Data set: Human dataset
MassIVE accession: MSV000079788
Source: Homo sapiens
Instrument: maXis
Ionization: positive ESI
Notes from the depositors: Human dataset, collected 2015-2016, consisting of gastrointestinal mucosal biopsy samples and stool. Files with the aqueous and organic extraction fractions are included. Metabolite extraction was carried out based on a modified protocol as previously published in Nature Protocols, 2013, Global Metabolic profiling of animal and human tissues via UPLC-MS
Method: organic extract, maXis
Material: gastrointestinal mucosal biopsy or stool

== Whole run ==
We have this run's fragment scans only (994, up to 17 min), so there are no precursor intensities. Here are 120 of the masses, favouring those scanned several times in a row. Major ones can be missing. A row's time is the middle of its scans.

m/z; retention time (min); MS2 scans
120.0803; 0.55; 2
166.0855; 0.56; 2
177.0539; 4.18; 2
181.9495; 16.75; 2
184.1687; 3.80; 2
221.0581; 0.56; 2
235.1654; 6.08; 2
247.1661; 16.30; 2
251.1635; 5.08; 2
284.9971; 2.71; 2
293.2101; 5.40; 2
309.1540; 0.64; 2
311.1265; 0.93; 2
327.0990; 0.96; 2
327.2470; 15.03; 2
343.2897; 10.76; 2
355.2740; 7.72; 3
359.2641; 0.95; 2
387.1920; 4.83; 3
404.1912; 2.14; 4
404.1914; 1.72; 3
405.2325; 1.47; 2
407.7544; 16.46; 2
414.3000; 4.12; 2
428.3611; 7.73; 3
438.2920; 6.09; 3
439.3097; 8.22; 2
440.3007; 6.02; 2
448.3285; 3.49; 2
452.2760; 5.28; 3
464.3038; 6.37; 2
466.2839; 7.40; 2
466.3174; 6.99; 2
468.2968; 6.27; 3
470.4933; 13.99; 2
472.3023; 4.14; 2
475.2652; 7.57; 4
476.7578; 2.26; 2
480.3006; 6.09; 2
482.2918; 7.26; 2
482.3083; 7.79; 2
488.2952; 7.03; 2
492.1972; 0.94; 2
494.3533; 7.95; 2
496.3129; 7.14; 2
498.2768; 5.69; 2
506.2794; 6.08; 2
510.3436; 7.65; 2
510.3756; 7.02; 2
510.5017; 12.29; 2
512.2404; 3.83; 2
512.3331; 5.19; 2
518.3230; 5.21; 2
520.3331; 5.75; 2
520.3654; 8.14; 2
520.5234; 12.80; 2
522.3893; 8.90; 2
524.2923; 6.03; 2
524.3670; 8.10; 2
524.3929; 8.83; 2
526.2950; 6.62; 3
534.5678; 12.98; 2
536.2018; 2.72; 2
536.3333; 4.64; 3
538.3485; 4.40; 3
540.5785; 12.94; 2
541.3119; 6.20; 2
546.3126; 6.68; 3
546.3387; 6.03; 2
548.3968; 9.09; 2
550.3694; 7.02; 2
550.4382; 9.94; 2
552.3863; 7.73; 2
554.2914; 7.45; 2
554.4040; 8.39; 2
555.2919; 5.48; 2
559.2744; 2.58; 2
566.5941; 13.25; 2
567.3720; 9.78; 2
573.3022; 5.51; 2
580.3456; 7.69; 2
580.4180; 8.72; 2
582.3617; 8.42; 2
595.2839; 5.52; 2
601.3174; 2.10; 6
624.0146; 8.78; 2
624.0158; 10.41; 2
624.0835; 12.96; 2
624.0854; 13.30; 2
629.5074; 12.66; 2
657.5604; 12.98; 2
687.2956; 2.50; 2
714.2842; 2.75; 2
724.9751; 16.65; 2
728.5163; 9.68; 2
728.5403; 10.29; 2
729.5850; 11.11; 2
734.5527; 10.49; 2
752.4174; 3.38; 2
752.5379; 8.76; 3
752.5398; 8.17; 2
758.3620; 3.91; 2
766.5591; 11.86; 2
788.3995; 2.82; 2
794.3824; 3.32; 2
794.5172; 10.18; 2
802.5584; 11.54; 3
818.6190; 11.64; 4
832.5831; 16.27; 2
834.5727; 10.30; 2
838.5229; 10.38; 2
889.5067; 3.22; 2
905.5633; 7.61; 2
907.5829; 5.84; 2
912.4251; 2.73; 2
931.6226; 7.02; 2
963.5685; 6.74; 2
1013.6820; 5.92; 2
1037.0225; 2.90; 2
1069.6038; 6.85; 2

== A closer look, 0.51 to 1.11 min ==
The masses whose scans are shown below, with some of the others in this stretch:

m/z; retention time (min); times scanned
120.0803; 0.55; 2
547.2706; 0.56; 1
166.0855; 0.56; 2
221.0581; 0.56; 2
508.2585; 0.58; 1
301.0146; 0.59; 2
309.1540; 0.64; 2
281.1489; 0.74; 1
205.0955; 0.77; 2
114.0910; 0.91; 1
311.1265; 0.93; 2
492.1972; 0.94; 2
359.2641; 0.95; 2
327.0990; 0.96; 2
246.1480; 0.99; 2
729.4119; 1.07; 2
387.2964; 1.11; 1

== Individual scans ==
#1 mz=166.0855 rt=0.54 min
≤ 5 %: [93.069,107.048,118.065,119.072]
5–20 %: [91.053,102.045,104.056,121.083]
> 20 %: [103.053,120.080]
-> Tentatively Phenylalanine, NC(Cc1ccccc1)C(=O)O (C9H11NO2, [M+H]+).
Chance of each structure for C9H11NO2 [M+H]+:
  Phenylalanine, NC(Cc1ccccc1)C(=O)O 0.67
  none of these 0.33
Peak assignments:
  91.053: C7H7+
  103.053: C8H7+
  120.080: C8H10N+

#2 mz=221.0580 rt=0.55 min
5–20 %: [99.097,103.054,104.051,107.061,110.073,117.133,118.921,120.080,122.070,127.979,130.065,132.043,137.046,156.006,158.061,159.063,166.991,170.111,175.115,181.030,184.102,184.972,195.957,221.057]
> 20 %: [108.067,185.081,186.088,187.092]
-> Ion C10H10ClN4+, likely [M+H]+ of C10H9ClN4; structure open.
Chance of each structure for C10H9ClN4 [M+H]+:
  Cc1cc2cc3n(c2nn1)N=C(Cl)CC3 0.16
  none of these 0.84
Peak assignments:
  103.054: C8H7+
  107.061: C6H7N2+
  120.080: C8H10N+
  122.070: C6H8N3+
  130.065: C9H8N+
  185.081: C10H9N4+
  221.057: C10H10ClN4+ (precursor)

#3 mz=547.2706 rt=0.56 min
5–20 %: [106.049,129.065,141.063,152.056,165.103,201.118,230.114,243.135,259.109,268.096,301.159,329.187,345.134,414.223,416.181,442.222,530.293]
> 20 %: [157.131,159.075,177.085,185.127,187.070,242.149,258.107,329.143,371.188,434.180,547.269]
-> Small ions: 106.049 C3H8NO3+.

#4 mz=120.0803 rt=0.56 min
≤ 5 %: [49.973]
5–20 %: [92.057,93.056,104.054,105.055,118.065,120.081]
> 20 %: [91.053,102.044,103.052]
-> Ion formula C8H10N+; adduct and structure open.
Peak assignments:
  91.053: C7H7+
  103.052: C8H7+
  120.081: C8H10N+ (precursor)

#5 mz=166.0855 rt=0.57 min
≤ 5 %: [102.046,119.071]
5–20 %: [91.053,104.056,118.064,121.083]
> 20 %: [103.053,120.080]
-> Tentatively Phenylalanine, NC(Cc1ccccc1)C(=O)O (C9H11NO2, [M+H]+).
Chance of each structure for C9H11NO2 [M+H]+:
  Phenylalanine, NC(Cc1ccccc1)C(=O)O 0.67
  none of these 0.33
Peak assignments:
  91.053: C7H7+
  103.053: C8H7+
  118.064: C8H8N+
  120.080: C8H10N+

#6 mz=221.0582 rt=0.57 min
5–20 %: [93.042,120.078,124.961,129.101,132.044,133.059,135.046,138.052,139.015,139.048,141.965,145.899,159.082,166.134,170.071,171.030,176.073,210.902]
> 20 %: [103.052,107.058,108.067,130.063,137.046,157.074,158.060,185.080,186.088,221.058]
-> Ion formula probably C10H10ClN4+.

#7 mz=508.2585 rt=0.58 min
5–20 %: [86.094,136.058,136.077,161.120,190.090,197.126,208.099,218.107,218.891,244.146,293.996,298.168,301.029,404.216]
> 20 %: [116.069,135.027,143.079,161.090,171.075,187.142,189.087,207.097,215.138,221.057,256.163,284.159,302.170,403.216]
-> Small ions: 161.090 C6H13N2O3+, 116.069 C5H10NO2+.

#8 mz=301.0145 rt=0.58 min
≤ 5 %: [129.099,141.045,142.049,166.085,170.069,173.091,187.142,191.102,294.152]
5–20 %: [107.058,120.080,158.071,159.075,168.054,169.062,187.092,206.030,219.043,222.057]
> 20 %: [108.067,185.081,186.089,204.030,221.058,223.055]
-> Mass differences fit SO3 to 221.058. Formula candidates: C10H10ClN4O3S+ 0.10.

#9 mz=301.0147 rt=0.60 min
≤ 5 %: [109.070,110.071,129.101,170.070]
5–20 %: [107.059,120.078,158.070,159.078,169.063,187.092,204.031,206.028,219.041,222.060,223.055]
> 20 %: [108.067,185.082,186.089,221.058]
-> Mass differences fit SO3 to 221.058. Formula candidates: C10H10ClN4O3S+ 0.15.

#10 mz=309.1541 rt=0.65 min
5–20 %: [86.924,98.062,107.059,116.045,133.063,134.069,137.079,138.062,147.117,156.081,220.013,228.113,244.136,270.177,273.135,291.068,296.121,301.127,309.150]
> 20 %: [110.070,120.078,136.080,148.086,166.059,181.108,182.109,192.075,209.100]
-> Small ions: 147.117 C11H15+, 107.059 C6H7N2+.

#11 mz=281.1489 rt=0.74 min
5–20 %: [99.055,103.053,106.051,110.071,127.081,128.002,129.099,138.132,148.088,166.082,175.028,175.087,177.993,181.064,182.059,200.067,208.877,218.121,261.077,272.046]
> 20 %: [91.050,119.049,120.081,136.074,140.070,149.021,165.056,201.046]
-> Ion formula probably C14H21N2O4+. This spectrum alone may not be enough to confirm it.
Peak assignments:
  91.050: C2H7N2O2+
  99.055: C4H7N2O+
  103.053: C8H7+
  119.049: C8H7O+
  120.081: C8H10N+
  136.074: C8H10NO+
  140.070: C7H10NO2+
  149.021: C8H5O3+
  175.087: C10H11N2O+
  181.064: C13H9O+
  182.059: C12H8NO+

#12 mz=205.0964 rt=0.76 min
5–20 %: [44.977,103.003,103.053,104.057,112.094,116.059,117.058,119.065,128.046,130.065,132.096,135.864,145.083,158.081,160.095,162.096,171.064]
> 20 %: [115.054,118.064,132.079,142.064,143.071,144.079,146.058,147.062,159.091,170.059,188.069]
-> [M+H]+ of C11H12N2O2. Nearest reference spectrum Tryptophan, c1[nH]c2ccccc2c1CC(N)C(=O)O; the fit is partial, so an isomer is as likely.
Peak assignments:
  115.054: C9H7+
  118.064: C8H8N+
  130.065: C9H8N+
  132.079: C9H10N+
  142.064: C10H8N+
  144.079: C10H10N+
  146.058: C9H8NO+
  159.091: C10H11N2+
  170.059: C11H8NO+
  188.069: C11H10NO2+

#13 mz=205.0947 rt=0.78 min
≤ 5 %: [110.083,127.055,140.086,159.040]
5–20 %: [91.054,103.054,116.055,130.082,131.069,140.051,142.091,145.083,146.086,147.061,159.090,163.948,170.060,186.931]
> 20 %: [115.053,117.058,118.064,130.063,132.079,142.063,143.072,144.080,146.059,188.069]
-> Likely Tryptophan, NC(Cc1c[nH]c2ccccc12)C(=O)O (C11H12N2O2, [M+H]+).
Chance of each structure for C11H12N2O2 [M+H]+:
  Tryptophan, NC(Cc1c[nH]c2ccccc12)C(=O)O 0.70
  none of these 0.30
Peak assignments:
  91.054: C7H7+
  103.054: C8H7+
  115.053: C9H7+
  118.064: C8H8N+ (*c1c[nH]c2ccccc12)
  132.079: C9H10N+ (*Cc1c[nH]c2ccccc12)
  144.080: C10H10N+
  146.059: C9H8NO+
  159.090: C10H11N2+ tryptophan immonium
  170.060: C11H8NO+
  188.069: C11H10NO2+

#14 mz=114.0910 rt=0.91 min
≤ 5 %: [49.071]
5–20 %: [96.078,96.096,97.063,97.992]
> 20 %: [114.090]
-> Ion formula probably C6H12NO+. This scan alone may not settle the call.

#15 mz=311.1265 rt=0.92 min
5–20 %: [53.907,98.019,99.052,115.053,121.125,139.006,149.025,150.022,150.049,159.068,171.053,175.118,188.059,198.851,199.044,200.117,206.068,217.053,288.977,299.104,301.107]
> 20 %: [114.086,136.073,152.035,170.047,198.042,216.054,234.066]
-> Small ions: 115.053 C9H7+. Formula candidates: C11H23N2O6S+ 0.15.

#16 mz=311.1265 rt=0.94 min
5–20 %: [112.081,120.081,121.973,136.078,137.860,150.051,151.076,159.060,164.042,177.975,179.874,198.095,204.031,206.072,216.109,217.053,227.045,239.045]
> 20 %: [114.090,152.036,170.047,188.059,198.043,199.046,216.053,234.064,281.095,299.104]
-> Small ions: 120.081 C8H10N+.

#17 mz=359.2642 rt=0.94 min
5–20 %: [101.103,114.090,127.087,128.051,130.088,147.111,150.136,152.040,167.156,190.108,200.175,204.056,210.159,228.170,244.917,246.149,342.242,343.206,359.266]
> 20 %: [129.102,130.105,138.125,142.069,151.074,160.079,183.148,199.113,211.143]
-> Ion formula probably C17H35N4O4+.
Chance of each structure for C17H34N4O4 [M+H]+:
  Lys-Val-Leu, CC(C)CC(NC(=O)C(NC(=O)C(N)CCCCN)C(C)C)C(=O)O 0.06
  Val-Lys-Ile, CCC(C)C(NC(=O)C(CCCCN)NC(=O)C(N)C(C)C)C(=O)O 0.04
  valylisoleucyllysine, CCC(C)C(NC(=O)C(N)C(C)C)C(=O)NC(CCCCN)C(=O)O 0.04
  Lys-Val-Ile, CCC(C)C(NC(=O)C(NC(=O)C(N)CCCCN)C(C)C)C(=O)O 0.03
  none of these 0.83
Peak assignments:
  114.090: C6H12NO+
  127.087: C6H11N2O+
  129.102: C6H13N2O+
  147.111: C6H15N2O2+
  151.074: C9H11O2+
  183.148: C10H19N2O+
  200.175: C10H22N3O+
  210.159: C11H20N3O+
  211.143: C11H19N2O2+
  228.170: C11H22N3O2+
  359.266: C17H35N4O4+ (precursor)

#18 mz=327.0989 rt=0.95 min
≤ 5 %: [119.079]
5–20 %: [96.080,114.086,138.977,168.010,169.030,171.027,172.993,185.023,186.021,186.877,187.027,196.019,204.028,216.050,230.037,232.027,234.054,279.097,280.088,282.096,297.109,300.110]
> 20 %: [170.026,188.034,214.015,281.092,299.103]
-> Mass differences fit CO to 299.103, CH2O2 to 281.092. Formula candidates: C14H19N2O5S+ 0.23.

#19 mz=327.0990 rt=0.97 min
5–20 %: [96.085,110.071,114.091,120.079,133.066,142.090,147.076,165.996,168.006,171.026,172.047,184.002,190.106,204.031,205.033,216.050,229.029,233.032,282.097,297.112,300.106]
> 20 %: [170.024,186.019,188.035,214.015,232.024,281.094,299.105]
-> Mass differences fit CO to 299.105, CH2O2 to 281.094.

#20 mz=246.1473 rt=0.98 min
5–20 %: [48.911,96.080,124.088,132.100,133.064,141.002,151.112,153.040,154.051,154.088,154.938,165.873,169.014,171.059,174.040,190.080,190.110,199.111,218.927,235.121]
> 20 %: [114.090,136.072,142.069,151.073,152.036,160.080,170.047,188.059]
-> Small ions: 151.112 C10H15O+, 96.080 C6H10N+.

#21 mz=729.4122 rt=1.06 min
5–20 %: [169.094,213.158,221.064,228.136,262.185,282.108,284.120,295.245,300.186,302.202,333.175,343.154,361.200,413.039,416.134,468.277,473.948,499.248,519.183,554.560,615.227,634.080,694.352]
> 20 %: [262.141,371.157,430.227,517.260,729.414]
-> Ion formula probably C32H57N8O11+.
Chance of each structure for C32H56N8O11 [M+H]+:
  CC(C)CC(NC(=O)C(N)C(C)C)C(=O)NC(CO)C(=O)N1CCCC1C(=O)NC(C)C(=O)NC(CC(=O)O)C(=O)NC(CCCCN)C(=O)O 0.15
  none of these 0.85
Peak assignments:
  213.158: C11H21N2O2+
  228.136: C15H18NO+
  262.185: C10H24N5O3+
  295.245: C11H31N6O3+
  300.186: C9H26N5O6+
  416.134: C10H22N7O11+
  729.414: C32H57N8O11+ (precursor)

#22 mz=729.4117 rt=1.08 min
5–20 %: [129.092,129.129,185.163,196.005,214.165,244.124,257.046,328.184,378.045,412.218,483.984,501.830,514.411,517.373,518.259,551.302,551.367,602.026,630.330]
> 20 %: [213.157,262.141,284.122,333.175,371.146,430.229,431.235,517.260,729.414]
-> Ion C32H57N8O11+, likely [M+H]+ of C32H56N8O11; structure open. This scan alone may not settle the call.
Peak assignments:
  185.163: C10H21N2O+
  214.165: C9H20N5O+
  244.124: C5H18N5O6+
  518.259: C24H40NO11+
  630.330: C28H48N5O11+
  729.414: C32H57N8O11+ (precursor)

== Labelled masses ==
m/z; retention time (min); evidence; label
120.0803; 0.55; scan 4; C8H10N+
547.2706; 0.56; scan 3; unknown
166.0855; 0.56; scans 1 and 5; tentatively Phenylalanine, C9H11NO2 [M+H]+
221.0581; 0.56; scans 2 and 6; probably C10H9ClN4 [M+H]+
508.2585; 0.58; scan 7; unknown
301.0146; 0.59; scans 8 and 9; unknown
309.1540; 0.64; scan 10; unknown
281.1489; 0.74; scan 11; tentatively C14H21N2O4+
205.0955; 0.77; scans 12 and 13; likely Tryptophan, C11H12N2O2 [M+H]+
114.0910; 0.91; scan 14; tentatively C6H12NO+
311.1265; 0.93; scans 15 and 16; unknown
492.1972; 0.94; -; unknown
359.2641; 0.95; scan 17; tentatively C17H35N4O4+
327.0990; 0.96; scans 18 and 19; unknown
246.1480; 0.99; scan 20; unknown
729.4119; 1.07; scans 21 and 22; probably C32H56N8O11 [M+H]+
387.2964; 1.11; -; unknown